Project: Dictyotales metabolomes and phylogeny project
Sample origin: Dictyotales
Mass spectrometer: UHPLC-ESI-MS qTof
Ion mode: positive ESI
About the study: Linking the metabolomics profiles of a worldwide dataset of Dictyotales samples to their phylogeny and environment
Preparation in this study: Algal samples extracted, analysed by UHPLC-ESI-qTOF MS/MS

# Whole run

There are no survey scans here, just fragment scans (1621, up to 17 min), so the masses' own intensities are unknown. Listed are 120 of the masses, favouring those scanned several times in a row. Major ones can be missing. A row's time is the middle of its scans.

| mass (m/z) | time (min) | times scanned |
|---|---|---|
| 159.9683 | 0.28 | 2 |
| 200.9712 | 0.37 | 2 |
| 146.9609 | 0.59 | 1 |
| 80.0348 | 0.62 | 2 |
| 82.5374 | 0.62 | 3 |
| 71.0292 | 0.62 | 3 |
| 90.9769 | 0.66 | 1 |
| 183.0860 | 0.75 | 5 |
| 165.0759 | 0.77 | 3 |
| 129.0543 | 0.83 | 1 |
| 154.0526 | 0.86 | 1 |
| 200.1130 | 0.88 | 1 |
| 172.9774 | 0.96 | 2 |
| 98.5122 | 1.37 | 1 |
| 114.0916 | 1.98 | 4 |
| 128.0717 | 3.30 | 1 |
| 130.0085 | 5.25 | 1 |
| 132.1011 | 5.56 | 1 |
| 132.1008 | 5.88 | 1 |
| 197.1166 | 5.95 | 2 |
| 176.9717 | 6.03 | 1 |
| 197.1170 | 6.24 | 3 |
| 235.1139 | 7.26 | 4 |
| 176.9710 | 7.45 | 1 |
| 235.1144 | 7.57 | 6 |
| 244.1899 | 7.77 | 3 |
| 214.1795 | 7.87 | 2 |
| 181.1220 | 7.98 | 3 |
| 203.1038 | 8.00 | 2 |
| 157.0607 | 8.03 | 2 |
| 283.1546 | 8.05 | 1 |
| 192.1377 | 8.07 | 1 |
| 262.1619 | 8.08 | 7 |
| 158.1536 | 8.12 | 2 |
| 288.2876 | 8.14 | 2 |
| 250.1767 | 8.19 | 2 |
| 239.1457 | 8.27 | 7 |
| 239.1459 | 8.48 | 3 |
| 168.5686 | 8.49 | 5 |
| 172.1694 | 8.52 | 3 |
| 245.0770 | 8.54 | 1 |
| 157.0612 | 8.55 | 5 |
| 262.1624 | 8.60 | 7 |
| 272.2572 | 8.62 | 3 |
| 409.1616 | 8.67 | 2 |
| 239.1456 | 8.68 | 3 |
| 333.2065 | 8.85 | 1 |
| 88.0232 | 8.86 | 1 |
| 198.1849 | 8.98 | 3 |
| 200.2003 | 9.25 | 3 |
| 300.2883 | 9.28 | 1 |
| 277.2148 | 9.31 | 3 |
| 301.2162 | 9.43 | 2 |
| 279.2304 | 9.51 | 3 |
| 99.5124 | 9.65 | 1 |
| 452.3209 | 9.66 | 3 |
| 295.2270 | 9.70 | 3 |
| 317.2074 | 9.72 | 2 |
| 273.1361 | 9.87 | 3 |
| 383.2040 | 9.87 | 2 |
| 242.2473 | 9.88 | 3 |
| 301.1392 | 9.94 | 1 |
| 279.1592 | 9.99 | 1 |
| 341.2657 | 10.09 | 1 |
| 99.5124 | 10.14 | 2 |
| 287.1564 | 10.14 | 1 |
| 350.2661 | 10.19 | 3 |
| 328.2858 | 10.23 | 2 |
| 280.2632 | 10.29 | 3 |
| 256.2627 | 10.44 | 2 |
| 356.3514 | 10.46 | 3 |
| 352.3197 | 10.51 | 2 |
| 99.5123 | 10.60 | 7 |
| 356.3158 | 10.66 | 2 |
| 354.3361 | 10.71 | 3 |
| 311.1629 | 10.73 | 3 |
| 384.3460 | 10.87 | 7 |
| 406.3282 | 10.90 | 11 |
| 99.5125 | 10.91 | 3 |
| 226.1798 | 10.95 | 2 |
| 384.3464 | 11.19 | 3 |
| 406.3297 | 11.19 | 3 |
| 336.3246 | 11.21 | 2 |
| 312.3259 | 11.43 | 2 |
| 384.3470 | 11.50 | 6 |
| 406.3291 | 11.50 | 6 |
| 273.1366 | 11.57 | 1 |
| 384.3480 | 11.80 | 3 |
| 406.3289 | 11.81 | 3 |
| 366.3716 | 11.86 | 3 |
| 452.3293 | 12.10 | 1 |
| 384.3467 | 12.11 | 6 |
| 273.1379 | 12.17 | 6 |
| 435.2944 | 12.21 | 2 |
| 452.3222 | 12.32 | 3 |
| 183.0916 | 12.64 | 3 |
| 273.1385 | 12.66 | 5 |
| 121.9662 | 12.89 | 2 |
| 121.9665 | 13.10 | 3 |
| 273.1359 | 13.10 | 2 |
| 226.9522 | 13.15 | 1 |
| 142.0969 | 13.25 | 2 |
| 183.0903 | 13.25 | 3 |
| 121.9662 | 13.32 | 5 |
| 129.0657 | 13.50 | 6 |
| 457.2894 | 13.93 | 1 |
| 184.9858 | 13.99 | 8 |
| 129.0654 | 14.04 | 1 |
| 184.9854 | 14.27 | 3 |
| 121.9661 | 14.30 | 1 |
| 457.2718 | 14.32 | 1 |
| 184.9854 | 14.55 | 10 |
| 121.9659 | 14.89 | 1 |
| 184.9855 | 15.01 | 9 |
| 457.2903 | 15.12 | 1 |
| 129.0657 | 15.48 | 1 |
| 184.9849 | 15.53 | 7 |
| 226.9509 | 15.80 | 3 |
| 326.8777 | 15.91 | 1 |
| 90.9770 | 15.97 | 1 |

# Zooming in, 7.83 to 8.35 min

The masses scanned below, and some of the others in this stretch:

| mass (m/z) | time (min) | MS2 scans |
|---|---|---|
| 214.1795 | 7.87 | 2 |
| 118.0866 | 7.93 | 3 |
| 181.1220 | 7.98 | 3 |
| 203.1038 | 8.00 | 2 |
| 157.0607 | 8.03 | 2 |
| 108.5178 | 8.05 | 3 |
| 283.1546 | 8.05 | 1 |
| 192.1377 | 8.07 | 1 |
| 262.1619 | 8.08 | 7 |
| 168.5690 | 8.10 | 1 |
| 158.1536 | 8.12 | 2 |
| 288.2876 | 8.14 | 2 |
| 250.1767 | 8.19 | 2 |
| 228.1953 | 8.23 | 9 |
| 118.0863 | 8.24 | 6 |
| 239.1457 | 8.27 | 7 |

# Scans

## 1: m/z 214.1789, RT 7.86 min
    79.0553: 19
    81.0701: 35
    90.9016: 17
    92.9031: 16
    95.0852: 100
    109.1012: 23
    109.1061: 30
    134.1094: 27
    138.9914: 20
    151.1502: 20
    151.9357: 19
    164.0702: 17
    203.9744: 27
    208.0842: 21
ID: Best ion formula, uncertain: C12H24NO2+. Some main peaks are unassigned, so the spectrum may be mixed.

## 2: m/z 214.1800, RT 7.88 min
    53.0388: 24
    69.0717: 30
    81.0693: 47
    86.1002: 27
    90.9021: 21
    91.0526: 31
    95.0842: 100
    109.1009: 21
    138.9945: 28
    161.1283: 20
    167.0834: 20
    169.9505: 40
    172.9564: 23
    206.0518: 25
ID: Best ion formula, uncertain: C12H24NO2+. Some main peaks are unassigned, so the spectrum may be mixed.

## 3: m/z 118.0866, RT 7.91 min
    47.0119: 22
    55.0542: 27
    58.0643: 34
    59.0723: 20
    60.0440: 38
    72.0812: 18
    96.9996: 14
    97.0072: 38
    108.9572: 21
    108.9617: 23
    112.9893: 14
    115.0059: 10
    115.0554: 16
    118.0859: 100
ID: Losses from the precursor: CH2O2 to 72.0812. Best ion formula, uncertain: C5H12NO2+.

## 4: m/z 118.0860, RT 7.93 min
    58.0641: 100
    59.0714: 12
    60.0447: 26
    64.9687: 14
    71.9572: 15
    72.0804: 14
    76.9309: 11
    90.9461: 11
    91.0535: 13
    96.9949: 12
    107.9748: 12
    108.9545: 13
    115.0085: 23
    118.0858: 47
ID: Losses from the precursor: CH2O2 to 72.0804, C2H4O2 to 58.0641. Ion formula C5H12NO2+; adduct and structure open.

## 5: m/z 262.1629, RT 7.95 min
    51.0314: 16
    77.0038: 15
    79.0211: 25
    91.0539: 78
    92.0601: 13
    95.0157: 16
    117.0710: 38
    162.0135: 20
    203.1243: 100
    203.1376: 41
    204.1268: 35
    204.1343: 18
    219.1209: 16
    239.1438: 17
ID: By mass alone: 91.0539 C7H7+. Commonly read as 91.0539 (benzyl or tropylium), though other structures fit.

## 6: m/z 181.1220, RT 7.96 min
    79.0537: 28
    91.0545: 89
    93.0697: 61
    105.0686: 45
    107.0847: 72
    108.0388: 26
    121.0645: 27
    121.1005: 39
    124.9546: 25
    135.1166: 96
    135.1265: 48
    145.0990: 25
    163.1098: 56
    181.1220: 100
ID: Losses from the precursor: CH2O2 to 135.1166, C2H4O2 to 121.1005. Ion formula C11H17O2+; adduct and structure open. This scan alone may not settle the call.

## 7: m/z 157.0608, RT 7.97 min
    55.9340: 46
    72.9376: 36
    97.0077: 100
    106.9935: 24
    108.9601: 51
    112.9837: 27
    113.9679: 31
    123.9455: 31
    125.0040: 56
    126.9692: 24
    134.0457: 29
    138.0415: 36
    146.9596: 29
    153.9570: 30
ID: No confident match or formula.

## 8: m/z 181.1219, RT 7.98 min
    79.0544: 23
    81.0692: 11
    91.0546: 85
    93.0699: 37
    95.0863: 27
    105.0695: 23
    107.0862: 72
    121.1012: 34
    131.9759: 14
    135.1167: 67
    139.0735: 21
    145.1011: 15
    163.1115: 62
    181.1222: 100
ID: C11H17O2+; most likely C11H16O2 as [M+H]+. No structure assigned. Confidence 0.97.
Ranked candidates for C11H16O2 [M+H]+: Dihydroactinidiolide, CC1(C)CCCC2(C)OC(=O)C=C12 (14%); none of these (86%)

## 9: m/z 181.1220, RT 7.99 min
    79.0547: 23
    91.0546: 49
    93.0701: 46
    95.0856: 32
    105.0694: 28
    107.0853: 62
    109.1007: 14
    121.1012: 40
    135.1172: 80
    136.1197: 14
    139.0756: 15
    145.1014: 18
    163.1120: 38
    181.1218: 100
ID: Ion formula C11H17O2+; adduct and structure open. Confidence 1.00.

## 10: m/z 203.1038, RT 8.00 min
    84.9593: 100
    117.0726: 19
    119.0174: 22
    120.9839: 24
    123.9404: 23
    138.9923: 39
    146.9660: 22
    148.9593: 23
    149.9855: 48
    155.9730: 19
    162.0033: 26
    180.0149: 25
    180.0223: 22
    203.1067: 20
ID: Appears at about the same time as scan 8, and the two masses fit one molecule, C11H16O2, as [M+H]+ there and [M+Na]+ here. So this ion is probably C11H16NaO2+.

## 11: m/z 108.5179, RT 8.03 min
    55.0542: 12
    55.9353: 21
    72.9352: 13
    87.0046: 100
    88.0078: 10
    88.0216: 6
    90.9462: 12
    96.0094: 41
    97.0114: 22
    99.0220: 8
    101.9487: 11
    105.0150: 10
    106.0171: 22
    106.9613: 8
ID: No confident match or formula.

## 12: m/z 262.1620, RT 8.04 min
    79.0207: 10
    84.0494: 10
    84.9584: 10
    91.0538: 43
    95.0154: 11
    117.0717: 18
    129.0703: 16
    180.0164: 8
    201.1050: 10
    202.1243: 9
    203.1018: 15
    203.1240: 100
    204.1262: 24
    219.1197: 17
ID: By mass alone: 129.0703 C10H9+, 91.0538 C7H7+. Commonly read as 91.0538 (benzyl or tropylium), though other structures fit.

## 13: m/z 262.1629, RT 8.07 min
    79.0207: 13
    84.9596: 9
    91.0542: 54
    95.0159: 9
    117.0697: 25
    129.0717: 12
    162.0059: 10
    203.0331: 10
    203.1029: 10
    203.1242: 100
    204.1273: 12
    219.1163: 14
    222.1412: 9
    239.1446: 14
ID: By mass alone: 117.0697 C9H9+, 91.0542 C7H7+. Commonly read as 91.0542 (benzyl or tropylium), though other structures fit.

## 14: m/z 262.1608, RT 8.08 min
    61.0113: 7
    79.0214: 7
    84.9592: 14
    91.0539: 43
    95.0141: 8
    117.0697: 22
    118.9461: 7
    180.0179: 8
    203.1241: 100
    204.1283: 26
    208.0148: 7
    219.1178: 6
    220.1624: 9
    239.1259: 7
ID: By mass alone: 117.0697 C9H9+, 91.0539 C7H7+. Commonly read as 91.0539 (benzyl or tropylium), though other structures fit.

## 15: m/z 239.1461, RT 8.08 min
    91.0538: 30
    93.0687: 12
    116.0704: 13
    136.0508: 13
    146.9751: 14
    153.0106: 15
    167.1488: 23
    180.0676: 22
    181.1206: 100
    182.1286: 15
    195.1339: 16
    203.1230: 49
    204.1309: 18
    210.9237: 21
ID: By mass alone: 116.0704 C5H10NO2+, 91.0538 C7H7+. Commonly read as 91.0538 (benzyl or tropylium), though other structures fit.

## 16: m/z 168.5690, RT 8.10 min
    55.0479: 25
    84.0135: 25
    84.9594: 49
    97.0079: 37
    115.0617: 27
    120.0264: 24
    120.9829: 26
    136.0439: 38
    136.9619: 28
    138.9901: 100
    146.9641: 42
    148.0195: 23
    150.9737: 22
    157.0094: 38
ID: No confident match or formula.

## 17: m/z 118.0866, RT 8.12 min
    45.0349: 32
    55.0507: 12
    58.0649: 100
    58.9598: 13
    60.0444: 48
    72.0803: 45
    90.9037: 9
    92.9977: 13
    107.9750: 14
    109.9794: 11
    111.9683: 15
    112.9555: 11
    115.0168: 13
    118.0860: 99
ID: Losses from the precursor: CH2O2 to 72.0803, C2H4O2 to 58.0649. Best ion formula, uncertain: C5H12NO2+. Confidence 0.87. Likely class: Carboxylic acids and derivatives.

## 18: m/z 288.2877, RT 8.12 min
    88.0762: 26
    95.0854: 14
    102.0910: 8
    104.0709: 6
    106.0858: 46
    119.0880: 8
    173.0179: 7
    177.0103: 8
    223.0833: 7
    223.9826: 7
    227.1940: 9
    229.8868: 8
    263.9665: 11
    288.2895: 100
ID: Best ion formula, uncertain: C17H38NO2+. This scan alone may not settle the call.

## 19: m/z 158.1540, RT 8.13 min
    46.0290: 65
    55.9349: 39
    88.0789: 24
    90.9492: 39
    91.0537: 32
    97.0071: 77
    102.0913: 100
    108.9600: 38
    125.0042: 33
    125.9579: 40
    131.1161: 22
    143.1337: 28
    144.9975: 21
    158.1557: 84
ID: Losses from the precursor: C4H8 to 102.0913.

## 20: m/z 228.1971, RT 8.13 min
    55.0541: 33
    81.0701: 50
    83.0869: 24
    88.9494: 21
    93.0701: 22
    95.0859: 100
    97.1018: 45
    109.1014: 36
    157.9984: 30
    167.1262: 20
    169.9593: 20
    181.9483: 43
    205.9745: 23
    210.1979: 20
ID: By mass alone: 109.1014 C8H13+, 97.1018 C7H13+, 95.0859 C7H11+, 81.0701 C6H9+, 55.0541 C4H7+.

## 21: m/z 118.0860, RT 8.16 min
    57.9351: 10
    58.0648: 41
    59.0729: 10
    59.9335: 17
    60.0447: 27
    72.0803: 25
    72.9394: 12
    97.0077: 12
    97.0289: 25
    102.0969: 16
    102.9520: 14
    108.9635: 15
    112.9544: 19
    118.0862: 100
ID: Losses from the precursor: CH2O2 to 72.0803, C2H4O2 to 58.0648. Ion formula C5H12NO2+; adduct and structure open.

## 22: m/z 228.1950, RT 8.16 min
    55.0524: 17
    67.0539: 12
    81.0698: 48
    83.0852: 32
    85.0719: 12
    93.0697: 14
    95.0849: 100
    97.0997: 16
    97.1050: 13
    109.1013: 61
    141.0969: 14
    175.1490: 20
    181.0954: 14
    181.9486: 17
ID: Ion formula C13H26NO2+; adduct and structure open. Confidence 1.00.

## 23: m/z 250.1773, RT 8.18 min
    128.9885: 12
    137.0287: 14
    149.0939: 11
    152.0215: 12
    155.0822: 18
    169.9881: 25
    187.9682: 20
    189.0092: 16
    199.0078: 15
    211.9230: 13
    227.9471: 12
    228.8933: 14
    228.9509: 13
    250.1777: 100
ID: Ion formula C13H25NNaO2+; adduct and structure open. Another ion of the same compound would help confirm this. Some main peaks are unassigned, so the spectrum may be mixed.

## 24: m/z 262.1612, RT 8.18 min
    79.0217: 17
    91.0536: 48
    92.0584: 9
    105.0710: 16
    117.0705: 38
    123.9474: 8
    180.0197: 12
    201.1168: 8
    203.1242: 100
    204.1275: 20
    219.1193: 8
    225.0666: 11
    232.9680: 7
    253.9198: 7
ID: By mass alone: 117.0705 C9H9+, 91.0536 C7H7+. Commonly read as 91.0536 (benzyl or tropylium), though other structures fit.

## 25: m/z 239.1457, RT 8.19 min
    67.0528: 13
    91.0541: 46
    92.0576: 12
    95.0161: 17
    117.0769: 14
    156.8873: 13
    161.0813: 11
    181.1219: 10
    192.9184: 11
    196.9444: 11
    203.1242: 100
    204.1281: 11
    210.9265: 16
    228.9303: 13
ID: Losses from the precursor: 2 H2O to 203.1242. By mass alone: 91.0541 C7H7+. Commonly read as 91.0541 (benzyl or tropylium), though other structures fit.

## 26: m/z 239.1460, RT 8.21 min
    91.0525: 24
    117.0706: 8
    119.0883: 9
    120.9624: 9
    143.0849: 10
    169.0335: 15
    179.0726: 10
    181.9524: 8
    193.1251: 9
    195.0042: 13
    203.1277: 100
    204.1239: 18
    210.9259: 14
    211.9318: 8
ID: Unknown.

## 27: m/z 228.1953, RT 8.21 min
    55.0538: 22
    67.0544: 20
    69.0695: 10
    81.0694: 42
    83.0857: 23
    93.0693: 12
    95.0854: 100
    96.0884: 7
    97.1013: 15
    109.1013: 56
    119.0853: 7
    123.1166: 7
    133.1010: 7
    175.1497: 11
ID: Ion formula C13H26NO2+; adduct and structure open. Confidence 1.00.

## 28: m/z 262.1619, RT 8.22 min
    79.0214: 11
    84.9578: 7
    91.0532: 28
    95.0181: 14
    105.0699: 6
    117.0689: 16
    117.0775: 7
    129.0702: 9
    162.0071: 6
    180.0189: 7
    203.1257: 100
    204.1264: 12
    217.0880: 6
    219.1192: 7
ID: By mass alone: 129.0702 C10H9+, 105.0699 C8H9+.

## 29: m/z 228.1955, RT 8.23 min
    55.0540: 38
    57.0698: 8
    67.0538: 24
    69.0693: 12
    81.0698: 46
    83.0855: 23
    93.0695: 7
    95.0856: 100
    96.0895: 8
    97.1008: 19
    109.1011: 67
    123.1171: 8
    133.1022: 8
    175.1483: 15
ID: Ion formula C13H26NO2+; adduct and structure open. Confidence 1.00. Likely class: Fatty Acyls.

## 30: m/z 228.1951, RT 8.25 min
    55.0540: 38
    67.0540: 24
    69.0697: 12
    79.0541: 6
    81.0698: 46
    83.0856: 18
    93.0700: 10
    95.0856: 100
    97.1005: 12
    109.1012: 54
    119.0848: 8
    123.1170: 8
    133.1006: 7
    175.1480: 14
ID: Ion formula C13H26NO2+; adduct and structure open. Confidence 1.00.

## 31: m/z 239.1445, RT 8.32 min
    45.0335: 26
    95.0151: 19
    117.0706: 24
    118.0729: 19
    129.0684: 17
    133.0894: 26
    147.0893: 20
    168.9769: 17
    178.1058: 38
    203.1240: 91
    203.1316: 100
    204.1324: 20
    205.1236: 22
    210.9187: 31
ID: Losses from the precursor: 2 H2O to 203.1240. By mass alone: 117.0706 C9H9+, 45.0335 C2H5O+.

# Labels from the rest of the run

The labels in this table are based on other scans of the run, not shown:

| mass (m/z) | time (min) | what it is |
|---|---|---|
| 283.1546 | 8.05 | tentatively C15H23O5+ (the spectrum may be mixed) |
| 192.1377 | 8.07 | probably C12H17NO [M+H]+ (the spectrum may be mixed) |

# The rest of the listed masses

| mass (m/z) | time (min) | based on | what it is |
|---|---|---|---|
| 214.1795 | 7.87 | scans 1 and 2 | tentatively C12H24NO2+ (the spectrum may be mixed) |
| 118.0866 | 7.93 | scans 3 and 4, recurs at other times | tentatively C5H12NO2+ (perhaps background, or a peak's tail) |
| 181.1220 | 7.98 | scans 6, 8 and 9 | probably C11H16O2 [M+H]+ |
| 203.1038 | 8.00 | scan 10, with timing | probably [M+Na]+ of the molecule that gives 181.1220 (C11H16O2) |
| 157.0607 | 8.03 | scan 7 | no label |
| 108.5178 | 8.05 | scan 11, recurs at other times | no label (perhaps background, or a peak's tail) |
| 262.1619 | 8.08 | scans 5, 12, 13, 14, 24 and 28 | no label |
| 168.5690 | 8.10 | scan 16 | no label |
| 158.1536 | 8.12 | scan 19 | no label |
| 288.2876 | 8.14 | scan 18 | tentatively C17H38NO2+ |
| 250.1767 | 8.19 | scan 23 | probably C13H25NNaO2+ (the spectrum may be mixed) |
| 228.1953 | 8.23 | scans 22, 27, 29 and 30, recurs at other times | C13H26NO2+ (perhaps background, or a peak's tail) |
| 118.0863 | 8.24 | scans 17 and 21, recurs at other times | tentatively C5H12NO2+ (perhaps background, or a peak's tail) |
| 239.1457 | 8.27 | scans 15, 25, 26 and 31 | no label |

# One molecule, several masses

- At 7.98 min, 2 masses probably come from one molecule, C11H16O2: 181.1220 [M+H]+ and 203.1038 [M+Na]+.